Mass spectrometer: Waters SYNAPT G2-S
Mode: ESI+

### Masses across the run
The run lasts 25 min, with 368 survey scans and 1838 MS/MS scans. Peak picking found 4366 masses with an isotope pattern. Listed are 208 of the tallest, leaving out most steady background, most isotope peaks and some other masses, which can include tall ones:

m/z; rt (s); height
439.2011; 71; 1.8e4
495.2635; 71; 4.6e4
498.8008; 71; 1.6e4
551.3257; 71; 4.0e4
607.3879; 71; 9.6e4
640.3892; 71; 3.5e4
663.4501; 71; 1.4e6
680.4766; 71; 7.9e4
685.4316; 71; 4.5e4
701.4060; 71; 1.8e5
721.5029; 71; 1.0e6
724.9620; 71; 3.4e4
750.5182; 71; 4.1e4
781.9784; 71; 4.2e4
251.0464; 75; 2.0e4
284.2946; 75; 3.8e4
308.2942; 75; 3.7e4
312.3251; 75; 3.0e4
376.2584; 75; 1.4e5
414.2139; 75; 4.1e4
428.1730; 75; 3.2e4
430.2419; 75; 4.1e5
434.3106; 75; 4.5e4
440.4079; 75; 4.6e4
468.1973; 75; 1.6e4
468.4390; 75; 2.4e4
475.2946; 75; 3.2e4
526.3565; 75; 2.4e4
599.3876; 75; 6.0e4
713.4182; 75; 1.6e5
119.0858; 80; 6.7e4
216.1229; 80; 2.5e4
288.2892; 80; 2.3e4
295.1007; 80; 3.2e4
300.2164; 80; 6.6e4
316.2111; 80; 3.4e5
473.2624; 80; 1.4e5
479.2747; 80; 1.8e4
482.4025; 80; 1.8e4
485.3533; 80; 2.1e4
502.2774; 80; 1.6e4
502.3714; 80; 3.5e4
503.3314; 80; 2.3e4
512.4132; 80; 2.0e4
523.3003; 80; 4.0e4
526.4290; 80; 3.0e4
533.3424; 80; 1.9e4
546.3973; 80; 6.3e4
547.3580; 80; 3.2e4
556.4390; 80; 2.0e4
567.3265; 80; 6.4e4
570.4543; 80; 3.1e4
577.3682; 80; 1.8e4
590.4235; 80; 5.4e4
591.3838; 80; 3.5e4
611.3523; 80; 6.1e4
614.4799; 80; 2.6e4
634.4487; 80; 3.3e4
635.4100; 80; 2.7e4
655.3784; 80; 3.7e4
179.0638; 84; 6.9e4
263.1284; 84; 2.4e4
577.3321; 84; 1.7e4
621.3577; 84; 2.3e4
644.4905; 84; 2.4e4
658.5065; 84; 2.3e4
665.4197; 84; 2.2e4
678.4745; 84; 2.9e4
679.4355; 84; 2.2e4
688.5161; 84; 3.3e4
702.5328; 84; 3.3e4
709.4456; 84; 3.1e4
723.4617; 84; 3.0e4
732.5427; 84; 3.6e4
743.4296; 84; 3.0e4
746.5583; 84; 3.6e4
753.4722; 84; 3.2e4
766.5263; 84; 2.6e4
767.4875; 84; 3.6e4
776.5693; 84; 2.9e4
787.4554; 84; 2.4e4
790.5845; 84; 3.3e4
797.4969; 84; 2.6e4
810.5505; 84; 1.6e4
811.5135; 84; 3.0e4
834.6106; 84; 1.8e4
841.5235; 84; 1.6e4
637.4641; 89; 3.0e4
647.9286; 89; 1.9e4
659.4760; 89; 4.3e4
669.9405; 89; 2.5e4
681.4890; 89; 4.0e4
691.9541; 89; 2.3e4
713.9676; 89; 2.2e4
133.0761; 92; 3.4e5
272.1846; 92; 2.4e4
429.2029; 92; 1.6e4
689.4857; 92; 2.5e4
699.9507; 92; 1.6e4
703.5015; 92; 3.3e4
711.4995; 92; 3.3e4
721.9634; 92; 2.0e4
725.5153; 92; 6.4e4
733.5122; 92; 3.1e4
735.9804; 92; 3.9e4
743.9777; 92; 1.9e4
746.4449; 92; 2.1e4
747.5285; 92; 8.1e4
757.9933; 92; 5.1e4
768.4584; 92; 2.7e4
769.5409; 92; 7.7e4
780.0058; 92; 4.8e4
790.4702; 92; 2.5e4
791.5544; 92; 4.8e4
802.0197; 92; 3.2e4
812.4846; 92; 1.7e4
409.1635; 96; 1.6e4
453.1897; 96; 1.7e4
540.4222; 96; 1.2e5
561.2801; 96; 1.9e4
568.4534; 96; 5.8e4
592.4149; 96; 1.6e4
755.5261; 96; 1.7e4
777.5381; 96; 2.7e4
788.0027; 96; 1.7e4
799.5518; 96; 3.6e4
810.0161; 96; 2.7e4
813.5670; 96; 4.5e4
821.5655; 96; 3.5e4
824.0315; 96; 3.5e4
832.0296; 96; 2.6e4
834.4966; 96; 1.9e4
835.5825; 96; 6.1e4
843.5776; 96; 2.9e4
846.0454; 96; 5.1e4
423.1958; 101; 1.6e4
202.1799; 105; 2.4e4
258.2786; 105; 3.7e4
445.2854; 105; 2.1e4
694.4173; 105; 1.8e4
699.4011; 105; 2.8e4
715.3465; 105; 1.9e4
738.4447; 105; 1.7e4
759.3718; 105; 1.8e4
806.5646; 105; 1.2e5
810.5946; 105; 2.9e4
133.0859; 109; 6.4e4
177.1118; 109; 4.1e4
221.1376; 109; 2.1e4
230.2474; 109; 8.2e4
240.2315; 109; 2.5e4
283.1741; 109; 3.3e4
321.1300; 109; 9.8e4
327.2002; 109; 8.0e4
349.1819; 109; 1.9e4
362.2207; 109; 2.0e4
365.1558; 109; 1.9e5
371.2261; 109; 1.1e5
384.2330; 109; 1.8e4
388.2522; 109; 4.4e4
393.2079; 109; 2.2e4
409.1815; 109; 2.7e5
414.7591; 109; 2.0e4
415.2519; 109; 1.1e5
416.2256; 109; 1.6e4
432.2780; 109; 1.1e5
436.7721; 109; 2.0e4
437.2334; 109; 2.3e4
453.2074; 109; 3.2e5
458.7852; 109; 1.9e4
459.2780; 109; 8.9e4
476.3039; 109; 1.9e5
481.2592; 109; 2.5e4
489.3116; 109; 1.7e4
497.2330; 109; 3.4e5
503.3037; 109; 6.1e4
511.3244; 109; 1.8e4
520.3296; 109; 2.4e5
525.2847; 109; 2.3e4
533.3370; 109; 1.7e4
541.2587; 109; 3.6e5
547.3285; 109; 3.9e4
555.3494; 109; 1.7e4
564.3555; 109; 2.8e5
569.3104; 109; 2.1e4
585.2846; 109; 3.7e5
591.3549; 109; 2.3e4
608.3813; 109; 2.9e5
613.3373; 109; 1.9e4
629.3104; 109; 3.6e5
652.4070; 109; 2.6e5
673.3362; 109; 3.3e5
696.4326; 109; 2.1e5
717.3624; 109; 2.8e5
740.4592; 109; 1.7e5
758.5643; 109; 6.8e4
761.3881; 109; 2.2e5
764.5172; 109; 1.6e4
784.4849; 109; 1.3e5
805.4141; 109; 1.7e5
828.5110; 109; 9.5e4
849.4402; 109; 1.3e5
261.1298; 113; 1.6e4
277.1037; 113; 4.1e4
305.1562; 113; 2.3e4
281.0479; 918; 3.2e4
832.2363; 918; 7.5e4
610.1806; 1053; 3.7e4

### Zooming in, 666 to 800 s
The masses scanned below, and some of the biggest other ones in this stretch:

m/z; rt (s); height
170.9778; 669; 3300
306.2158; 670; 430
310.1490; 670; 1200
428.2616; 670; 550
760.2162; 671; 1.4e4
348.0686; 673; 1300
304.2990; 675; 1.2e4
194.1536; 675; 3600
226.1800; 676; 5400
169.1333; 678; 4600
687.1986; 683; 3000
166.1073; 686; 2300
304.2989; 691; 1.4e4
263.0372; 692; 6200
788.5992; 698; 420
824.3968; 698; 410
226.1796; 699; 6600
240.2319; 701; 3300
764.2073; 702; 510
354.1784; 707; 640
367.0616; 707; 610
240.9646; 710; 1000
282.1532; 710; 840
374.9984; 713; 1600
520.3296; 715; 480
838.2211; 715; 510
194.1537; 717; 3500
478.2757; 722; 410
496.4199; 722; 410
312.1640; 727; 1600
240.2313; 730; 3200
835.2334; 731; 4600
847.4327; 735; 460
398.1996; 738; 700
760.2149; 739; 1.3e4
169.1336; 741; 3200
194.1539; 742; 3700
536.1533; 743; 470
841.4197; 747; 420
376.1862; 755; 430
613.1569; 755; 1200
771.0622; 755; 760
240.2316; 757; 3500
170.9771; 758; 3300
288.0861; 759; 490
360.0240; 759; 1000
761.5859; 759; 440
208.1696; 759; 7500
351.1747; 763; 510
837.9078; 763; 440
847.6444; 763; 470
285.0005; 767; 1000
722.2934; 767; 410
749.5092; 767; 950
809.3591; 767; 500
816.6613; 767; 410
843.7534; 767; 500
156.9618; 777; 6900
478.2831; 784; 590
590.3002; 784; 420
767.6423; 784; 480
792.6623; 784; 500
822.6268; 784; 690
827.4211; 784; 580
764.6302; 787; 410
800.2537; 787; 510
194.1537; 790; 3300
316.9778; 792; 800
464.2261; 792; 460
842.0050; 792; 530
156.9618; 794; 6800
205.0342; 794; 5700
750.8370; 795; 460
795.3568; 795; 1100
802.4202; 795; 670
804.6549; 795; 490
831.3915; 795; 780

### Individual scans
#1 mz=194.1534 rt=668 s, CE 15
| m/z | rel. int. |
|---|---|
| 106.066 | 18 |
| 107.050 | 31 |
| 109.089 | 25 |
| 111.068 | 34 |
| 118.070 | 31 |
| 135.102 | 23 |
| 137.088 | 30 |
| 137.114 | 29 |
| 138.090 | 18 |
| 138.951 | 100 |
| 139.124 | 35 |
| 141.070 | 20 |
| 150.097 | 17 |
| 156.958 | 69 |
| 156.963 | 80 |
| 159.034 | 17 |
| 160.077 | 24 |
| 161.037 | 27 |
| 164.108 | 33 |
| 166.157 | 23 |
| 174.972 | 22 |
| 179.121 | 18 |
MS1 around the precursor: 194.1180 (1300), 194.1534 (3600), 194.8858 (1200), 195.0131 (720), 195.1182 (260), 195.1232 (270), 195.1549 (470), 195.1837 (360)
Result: Ion formula probably C12H20NO+. Some main peaks are unassigned, so the spectrum may be mixed. The spectrum may be mixed.

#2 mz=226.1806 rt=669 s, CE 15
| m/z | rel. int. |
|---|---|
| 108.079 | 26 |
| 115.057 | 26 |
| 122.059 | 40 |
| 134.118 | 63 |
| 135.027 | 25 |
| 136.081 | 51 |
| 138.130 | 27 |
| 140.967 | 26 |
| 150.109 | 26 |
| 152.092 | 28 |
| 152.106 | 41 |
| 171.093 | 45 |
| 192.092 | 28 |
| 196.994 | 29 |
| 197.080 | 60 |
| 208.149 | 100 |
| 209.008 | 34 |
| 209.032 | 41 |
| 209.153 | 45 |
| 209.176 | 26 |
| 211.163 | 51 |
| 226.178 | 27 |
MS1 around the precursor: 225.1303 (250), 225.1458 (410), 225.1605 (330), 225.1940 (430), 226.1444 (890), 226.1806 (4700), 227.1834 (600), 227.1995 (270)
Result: Ion formula probably C13H24NO2+. This scan alone may not settle the call. Some main peaks are unassigned, so the spectrum may be mixed.

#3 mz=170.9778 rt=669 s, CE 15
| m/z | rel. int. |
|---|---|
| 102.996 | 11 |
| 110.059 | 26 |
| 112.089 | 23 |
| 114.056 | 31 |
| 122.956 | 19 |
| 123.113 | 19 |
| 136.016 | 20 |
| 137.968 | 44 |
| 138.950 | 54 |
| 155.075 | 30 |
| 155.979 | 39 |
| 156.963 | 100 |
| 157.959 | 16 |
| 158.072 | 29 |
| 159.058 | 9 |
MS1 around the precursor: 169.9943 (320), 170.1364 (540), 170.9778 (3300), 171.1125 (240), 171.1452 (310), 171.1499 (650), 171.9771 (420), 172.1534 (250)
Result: Reads as inorganic or metal-containing ion. This scan alone may not settle the call. Confidence 0.78. The spectrum may be mixed.

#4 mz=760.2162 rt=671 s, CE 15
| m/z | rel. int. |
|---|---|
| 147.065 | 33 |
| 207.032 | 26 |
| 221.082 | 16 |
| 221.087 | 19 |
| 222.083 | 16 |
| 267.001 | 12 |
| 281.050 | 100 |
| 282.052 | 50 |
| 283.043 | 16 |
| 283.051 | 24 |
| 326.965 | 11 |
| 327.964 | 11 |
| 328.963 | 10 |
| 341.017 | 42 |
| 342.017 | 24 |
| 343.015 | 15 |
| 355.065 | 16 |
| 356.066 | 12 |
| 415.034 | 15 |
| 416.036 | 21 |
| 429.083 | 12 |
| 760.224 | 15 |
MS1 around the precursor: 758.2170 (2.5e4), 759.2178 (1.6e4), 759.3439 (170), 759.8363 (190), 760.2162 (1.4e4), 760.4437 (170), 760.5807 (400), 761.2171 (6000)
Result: Reads as siloxane background ion. Confidence 0.95.

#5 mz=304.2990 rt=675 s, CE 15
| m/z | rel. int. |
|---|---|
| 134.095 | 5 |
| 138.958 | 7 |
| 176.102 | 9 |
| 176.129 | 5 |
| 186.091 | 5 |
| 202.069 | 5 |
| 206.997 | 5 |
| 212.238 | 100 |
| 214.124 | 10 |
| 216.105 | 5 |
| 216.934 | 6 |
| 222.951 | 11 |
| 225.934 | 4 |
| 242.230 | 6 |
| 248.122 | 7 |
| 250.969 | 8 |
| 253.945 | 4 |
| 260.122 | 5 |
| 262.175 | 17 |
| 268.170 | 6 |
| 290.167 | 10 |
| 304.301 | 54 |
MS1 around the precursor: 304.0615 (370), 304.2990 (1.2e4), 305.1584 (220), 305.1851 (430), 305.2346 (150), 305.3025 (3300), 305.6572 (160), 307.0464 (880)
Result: [M]+ of C21H38N; a weak lead is Benzododecinium, CCCCCCCCCCCC[N+](C)(C)Cc1ccccc1 or something close to it. Confidence 0.56. Likely class: Benzene and substituted derivatives.
Annotated peaks: 212.238: C14H30N+ (C7H8 lost) | 304.301: precursor

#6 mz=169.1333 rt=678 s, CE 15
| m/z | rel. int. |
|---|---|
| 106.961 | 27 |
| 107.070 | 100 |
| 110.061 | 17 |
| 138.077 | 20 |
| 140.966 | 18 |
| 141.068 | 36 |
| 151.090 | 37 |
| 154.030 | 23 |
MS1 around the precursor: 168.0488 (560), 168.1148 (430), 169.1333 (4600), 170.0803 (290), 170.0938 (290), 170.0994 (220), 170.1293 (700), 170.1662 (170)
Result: Precursor loses C3H9N to 110.061. Low-mass fragments fit 110.061 C6H8NO+.

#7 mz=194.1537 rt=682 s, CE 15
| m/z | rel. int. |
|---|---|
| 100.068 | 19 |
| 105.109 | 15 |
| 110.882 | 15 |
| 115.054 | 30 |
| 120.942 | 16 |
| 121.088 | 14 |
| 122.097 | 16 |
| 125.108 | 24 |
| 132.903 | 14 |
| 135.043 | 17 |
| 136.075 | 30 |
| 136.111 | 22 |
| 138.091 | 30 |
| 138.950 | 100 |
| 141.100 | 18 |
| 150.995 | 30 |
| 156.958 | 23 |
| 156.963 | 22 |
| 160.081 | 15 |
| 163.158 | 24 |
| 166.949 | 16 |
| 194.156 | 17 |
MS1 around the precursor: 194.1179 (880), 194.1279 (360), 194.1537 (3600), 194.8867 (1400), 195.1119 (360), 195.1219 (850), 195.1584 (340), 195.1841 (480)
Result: Ion formula probably C12H20NO+. Some main peaks are unassigned, so the spectrum may be mixed. The spectrum may be mixed.

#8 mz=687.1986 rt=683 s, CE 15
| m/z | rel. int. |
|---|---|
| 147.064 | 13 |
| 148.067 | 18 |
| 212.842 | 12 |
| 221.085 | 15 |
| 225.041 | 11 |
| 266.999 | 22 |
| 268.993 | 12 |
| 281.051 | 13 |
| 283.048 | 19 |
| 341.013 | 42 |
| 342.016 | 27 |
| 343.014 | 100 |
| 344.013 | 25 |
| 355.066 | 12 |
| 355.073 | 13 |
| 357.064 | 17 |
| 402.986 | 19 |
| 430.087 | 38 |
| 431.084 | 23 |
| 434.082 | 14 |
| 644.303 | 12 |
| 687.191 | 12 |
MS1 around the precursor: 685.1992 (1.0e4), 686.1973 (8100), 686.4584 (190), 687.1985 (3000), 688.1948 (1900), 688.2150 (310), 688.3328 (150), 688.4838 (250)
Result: Unassigned.

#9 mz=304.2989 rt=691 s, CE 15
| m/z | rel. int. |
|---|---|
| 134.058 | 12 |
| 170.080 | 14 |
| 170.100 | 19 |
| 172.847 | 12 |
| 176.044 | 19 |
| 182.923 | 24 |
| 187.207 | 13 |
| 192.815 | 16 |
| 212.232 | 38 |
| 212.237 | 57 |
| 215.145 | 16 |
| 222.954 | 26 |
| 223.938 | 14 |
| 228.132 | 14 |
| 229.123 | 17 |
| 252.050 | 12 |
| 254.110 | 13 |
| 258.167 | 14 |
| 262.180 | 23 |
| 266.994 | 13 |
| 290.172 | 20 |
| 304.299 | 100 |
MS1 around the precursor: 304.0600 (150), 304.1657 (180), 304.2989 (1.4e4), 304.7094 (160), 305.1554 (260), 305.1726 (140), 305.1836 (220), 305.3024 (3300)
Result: Ion formula probably C21H38N+. Some main peaks are unassigned, so the spectrum may be mixed.

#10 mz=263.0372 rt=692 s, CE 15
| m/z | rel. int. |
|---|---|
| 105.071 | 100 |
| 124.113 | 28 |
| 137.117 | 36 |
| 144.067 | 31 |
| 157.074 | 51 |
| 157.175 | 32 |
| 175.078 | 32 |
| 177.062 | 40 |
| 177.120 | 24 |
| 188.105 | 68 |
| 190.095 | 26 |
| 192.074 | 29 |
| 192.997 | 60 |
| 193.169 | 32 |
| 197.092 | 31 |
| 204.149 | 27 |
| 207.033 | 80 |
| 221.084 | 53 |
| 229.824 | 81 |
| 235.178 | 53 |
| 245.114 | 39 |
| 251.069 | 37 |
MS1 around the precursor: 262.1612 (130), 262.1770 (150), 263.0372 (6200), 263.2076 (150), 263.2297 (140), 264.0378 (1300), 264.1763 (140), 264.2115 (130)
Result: Unassigned.

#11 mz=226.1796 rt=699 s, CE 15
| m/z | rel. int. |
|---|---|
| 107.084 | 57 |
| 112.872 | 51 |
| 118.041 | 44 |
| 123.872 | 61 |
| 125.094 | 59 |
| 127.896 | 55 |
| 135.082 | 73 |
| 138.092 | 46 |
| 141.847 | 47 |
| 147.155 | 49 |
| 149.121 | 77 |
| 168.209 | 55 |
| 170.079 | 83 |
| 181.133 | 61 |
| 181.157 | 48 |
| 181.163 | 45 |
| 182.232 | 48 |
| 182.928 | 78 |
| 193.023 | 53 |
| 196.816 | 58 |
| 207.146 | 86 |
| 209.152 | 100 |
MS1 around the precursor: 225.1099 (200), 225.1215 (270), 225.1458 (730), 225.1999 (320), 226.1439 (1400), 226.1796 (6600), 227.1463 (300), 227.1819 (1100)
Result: Ion formula probably C13H24NO2+. Some main peaks are unassigned, so the spectrum may be mixed.

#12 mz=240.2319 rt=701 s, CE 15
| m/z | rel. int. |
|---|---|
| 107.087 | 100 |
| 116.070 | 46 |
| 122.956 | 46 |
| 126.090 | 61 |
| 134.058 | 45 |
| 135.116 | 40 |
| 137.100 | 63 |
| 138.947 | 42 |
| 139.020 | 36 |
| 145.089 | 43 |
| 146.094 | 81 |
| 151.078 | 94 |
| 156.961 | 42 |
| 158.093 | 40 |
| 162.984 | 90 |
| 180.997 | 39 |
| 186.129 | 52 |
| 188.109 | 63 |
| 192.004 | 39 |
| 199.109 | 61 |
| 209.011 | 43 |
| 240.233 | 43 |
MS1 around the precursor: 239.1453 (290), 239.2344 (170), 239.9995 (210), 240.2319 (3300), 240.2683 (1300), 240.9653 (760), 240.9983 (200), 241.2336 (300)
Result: Ion formula probably C15H30NO+. Some main peaks are unassigned, so the spectrum may be mixed. The spectrum may be mixed.

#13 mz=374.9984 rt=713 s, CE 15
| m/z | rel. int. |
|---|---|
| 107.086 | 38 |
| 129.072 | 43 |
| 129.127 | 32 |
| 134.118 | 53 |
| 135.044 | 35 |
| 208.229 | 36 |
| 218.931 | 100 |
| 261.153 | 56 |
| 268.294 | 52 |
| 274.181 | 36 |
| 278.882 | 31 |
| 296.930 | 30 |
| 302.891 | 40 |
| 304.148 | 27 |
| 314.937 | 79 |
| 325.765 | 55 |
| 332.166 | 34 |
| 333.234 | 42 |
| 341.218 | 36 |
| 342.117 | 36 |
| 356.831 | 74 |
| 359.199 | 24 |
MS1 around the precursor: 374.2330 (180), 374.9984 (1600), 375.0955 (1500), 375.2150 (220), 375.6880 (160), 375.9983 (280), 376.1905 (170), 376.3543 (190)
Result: Low-mass fragments fit 134.118 C6H16NO2+, 107.086 C8H11+. The spectrum may be mixed.

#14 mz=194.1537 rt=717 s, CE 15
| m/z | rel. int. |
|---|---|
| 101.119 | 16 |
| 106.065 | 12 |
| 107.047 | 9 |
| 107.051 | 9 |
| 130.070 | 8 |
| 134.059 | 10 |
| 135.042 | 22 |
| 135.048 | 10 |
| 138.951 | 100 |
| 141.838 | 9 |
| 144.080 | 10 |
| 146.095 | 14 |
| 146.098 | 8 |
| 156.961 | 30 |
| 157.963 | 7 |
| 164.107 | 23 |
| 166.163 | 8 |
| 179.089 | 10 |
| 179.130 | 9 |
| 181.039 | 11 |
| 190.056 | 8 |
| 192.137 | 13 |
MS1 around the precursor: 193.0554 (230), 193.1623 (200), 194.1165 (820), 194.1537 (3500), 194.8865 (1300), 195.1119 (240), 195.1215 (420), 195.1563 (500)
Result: Ion formula probably C12H20NO+. Some main peaks are unassigned, so the spectrum may be mixed. The spectrum may be mixed.

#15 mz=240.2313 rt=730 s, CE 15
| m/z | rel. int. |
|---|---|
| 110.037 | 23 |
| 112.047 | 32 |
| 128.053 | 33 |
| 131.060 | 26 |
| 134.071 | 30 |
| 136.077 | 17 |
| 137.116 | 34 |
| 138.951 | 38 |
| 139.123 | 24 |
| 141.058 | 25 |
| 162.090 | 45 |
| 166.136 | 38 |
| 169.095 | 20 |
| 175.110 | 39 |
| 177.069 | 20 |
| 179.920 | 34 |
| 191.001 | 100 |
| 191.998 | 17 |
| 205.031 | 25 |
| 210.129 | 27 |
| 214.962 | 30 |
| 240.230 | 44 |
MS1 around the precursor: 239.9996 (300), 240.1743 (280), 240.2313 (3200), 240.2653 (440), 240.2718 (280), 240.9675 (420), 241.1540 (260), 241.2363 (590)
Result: Unknown. The spectrum may be mixed.

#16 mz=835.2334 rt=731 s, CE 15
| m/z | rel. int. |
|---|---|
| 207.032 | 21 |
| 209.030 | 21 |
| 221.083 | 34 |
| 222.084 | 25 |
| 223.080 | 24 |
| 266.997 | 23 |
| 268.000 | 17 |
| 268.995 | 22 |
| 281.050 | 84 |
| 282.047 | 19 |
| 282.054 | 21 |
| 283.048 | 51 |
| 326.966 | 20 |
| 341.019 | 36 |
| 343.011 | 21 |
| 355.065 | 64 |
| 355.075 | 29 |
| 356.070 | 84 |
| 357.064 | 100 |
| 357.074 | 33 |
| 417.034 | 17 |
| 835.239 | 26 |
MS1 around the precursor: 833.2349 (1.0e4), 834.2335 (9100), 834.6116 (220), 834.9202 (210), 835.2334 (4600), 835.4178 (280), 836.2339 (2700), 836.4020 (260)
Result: Reads as siloxane background ion. Confidence 0.95.

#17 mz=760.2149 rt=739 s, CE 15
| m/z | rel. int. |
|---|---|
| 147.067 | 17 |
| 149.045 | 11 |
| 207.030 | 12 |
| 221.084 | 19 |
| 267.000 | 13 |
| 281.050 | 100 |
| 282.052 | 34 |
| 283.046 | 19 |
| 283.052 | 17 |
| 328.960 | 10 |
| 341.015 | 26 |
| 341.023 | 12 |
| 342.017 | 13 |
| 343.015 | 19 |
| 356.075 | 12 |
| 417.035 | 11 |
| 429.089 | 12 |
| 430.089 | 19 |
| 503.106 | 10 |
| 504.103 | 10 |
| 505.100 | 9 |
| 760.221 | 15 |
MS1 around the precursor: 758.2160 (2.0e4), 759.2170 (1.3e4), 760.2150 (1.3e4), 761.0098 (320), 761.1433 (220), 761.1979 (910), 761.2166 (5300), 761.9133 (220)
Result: Reads as siloxane background ion. Confidence 0.95.

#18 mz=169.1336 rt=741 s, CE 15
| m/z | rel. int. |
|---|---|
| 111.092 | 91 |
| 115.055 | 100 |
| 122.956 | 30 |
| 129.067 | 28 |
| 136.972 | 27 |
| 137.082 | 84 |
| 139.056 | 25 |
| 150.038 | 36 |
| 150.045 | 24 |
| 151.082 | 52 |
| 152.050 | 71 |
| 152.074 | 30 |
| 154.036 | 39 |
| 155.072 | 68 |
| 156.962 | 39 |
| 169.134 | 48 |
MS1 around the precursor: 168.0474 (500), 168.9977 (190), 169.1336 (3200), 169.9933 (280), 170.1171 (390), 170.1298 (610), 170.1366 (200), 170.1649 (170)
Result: Low-mass fragments fit 111.092 C6H11N2+.

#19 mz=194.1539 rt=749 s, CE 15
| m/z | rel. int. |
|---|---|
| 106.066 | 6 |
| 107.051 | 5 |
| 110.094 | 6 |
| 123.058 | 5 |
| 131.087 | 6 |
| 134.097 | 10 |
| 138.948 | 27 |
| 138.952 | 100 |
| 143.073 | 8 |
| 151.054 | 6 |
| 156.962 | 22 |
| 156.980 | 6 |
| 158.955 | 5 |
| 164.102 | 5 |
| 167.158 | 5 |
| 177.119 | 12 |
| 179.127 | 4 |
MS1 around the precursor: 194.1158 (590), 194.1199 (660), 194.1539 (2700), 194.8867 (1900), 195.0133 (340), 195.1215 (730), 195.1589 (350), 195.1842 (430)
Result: Low-mass fragments fit 134.097 C9H12N+, 106.066 C7H8N+. The spectrum may be mixed.

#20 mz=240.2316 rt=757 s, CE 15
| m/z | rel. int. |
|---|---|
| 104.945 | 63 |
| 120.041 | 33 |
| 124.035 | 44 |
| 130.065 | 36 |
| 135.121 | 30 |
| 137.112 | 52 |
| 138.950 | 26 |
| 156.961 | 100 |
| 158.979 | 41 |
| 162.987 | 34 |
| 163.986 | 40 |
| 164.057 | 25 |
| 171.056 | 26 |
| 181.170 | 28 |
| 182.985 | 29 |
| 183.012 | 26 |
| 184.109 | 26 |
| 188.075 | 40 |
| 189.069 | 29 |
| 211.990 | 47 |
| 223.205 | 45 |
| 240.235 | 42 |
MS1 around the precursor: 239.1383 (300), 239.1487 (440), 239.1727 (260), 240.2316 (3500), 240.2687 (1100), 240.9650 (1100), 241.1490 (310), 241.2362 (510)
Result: Ion formula probably C15H30NO+. Some main peaks are unassigned, so the spectrum may be mixed. The spectrum may be mixed.

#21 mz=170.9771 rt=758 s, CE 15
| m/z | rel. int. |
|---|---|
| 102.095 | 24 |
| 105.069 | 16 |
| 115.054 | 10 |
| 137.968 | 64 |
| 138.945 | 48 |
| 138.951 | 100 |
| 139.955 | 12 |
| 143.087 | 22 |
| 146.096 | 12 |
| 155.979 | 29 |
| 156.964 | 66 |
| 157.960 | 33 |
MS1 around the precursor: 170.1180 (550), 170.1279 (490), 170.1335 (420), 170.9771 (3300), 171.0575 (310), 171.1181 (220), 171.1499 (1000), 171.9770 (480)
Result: Reads as inorganic or metal-containing ion. Confidence 0.80. The spectrum may be mixed.

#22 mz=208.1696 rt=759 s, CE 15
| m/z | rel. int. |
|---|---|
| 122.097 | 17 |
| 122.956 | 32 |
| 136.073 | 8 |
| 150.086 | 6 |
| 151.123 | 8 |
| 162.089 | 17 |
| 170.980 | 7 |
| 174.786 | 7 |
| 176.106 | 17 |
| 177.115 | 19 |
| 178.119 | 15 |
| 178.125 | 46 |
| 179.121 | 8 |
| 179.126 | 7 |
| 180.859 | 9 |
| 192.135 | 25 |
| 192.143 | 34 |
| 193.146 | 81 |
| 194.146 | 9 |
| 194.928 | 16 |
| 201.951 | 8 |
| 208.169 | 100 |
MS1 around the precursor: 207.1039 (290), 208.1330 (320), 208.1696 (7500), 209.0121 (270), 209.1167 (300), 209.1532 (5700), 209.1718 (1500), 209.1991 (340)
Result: Ion formula probably C13H22NO+.

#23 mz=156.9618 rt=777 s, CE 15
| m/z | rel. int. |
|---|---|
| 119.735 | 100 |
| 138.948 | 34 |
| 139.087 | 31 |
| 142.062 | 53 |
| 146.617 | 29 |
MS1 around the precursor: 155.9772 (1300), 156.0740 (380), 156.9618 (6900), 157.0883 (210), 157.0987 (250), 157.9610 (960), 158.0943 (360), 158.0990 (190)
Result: Ion formula probably C2H5O4S2+. This scan alone may not settle the call. Some main peaks are unassigned, so the spectrum may be mixed.

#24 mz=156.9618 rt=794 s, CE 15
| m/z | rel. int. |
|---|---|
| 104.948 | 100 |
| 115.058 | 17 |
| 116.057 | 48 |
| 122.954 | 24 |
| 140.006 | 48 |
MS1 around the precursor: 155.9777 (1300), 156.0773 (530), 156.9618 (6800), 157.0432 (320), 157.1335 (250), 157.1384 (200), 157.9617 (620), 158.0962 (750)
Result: Ion formula probably C2H5O4S2+. This scan alone may not settle the call. Some main peaks are unassigned, so the spectrum may be mixed.

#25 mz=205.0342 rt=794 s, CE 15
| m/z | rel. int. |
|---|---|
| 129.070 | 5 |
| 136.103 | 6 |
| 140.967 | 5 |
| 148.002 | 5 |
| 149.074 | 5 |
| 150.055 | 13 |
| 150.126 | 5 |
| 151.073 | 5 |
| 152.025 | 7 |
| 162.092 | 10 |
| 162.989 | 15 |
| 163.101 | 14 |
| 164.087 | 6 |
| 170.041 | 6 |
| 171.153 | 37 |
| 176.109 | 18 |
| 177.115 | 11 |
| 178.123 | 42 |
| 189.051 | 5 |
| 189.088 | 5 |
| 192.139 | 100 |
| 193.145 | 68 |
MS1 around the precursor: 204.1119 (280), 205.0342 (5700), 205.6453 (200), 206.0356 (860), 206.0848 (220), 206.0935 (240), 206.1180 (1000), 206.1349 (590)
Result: Precursor loses C3H6 to 162.989.

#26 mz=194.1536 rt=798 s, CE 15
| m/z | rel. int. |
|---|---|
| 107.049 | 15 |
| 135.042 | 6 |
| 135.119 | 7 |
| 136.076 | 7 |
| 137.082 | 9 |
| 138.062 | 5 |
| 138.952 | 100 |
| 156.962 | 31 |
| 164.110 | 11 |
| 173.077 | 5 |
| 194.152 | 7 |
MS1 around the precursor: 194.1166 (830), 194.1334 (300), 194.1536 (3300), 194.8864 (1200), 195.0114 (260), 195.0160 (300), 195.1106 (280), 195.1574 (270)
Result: Ion formula probably C12H20NO+. The call may need more than this one scan. Some main peaks are unassigned, so the spectrum may be mixed. The spectrum may be mixed.

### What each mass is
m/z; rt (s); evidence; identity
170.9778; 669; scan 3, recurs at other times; probably an inorganic or metal-containing ion (perhaps background, or a peak's tail)
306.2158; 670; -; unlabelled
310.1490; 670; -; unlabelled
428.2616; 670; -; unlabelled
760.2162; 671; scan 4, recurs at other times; probably a siloxane background ion (perhaps background, or a peak's tail)
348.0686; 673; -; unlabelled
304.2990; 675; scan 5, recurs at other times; tentatively Benzododecinium or an isomer, C21H38N [M]+, usually a lab contaminant (perhaps background, or a peak's tail)
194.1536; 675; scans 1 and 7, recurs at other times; tentatively C12H20NO+ (the spectrum may be mixed) (perhaps background, or a peak's tail)
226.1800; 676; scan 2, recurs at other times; tentatively C13H24NO2+ (the spectrum may be mixed) (perhaps background, or a peak's tail)
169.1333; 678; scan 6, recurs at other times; unlabelled (perhaps background, or a peak's tail)
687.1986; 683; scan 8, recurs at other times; unlabelled (perhaps background, or a peak's tail)
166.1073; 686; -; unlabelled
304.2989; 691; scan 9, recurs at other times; tentatively C21H38N+ (the spectrum may be mixed) (perhaps background, or a peak's tail)
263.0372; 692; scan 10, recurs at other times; unlabelled (perhaps background, or a peak's tail)
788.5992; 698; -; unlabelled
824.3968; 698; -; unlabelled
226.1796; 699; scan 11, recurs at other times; tentatively C13H24NO2+ (the spectrum may be mixed) (perhaps background, or a peak's tail)
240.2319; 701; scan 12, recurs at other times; tentatively C15H30NO+ (the spectrum may be mixed) (perhaps background, or a peak's tail)
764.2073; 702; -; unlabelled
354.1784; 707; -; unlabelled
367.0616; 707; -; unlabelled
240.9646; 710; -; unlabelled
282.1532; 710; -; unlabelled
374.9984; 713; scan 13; unlabelled
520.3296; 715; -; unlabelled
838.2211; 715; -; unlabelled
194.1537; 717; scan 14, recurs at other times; tentatively C12H20NO+ (the spectrum may be mixed) (perhaps background, or a peak's tail)
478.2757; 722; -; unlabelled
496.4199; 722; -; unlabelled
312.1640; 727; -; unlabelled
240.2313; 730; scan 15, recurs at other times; unlabelled (perhaps background, or a peak's tail)
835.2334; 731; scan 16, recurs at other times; probably a siloxane background ion (perhaps background, or a peak's tail)
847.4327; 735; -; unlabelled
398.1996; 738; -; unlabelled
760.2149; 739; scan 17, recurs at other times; probably a siloxane background ion (perhaps background, or a peak's tail)
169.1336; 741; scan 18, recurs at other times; unlabelled (perhaps background, or a peak's tail)
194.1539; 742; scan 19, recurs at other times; unlabelled (perhaps background, or a peak's tail)
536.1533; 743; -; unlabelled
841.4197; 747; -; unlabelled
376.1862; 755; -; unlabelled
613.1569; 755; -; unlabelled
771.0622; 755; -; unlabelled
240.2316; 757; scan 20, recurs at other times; tentatively C15H30NO+ (the spectrum may be mixed) (perhaps background, or a peak's tail)
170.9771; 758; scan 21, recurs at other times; probably an inorganic or metal-containing ion (perhaps background, or a peak's tail)
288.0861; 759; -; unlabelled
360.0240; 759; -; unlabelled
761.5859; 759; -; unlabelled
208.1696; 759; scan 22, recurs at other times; tentatively C13H22NO+ (perhaps background, or a peak's tail)
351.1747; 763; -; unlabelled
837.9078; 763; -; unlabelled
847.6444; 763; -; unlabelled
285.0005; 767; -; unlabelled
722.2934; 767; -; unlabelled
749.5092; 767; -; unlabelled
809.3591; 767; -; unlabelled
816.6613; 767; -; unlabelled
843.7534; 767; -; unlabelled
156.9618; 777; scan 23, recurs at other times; tentatively C2H5O4S2+ (the spectrum may be mixed) (perhaps background, or a peak's tail)
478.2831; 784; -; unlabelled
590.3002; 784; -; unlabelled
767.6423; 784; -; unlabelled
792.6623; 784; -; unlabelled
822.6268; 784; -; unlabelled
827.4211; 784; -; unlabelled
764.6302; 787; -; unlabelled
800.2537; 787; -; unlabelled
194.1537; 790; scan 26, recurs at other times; tentatively C12H20NO+ (the spectrum may be mixed) (perhaps background, or a peak's tail)
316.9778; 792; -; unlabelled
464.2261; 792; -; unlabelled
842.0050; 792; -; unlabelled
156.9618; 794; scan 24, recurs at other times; tentatively C2H5O4S2+ (the spectrum may be mixed) (perhaps background, or a peak's tail)
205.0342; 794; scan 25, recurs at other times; unlabelled (perhaps background, or a peak's tail)
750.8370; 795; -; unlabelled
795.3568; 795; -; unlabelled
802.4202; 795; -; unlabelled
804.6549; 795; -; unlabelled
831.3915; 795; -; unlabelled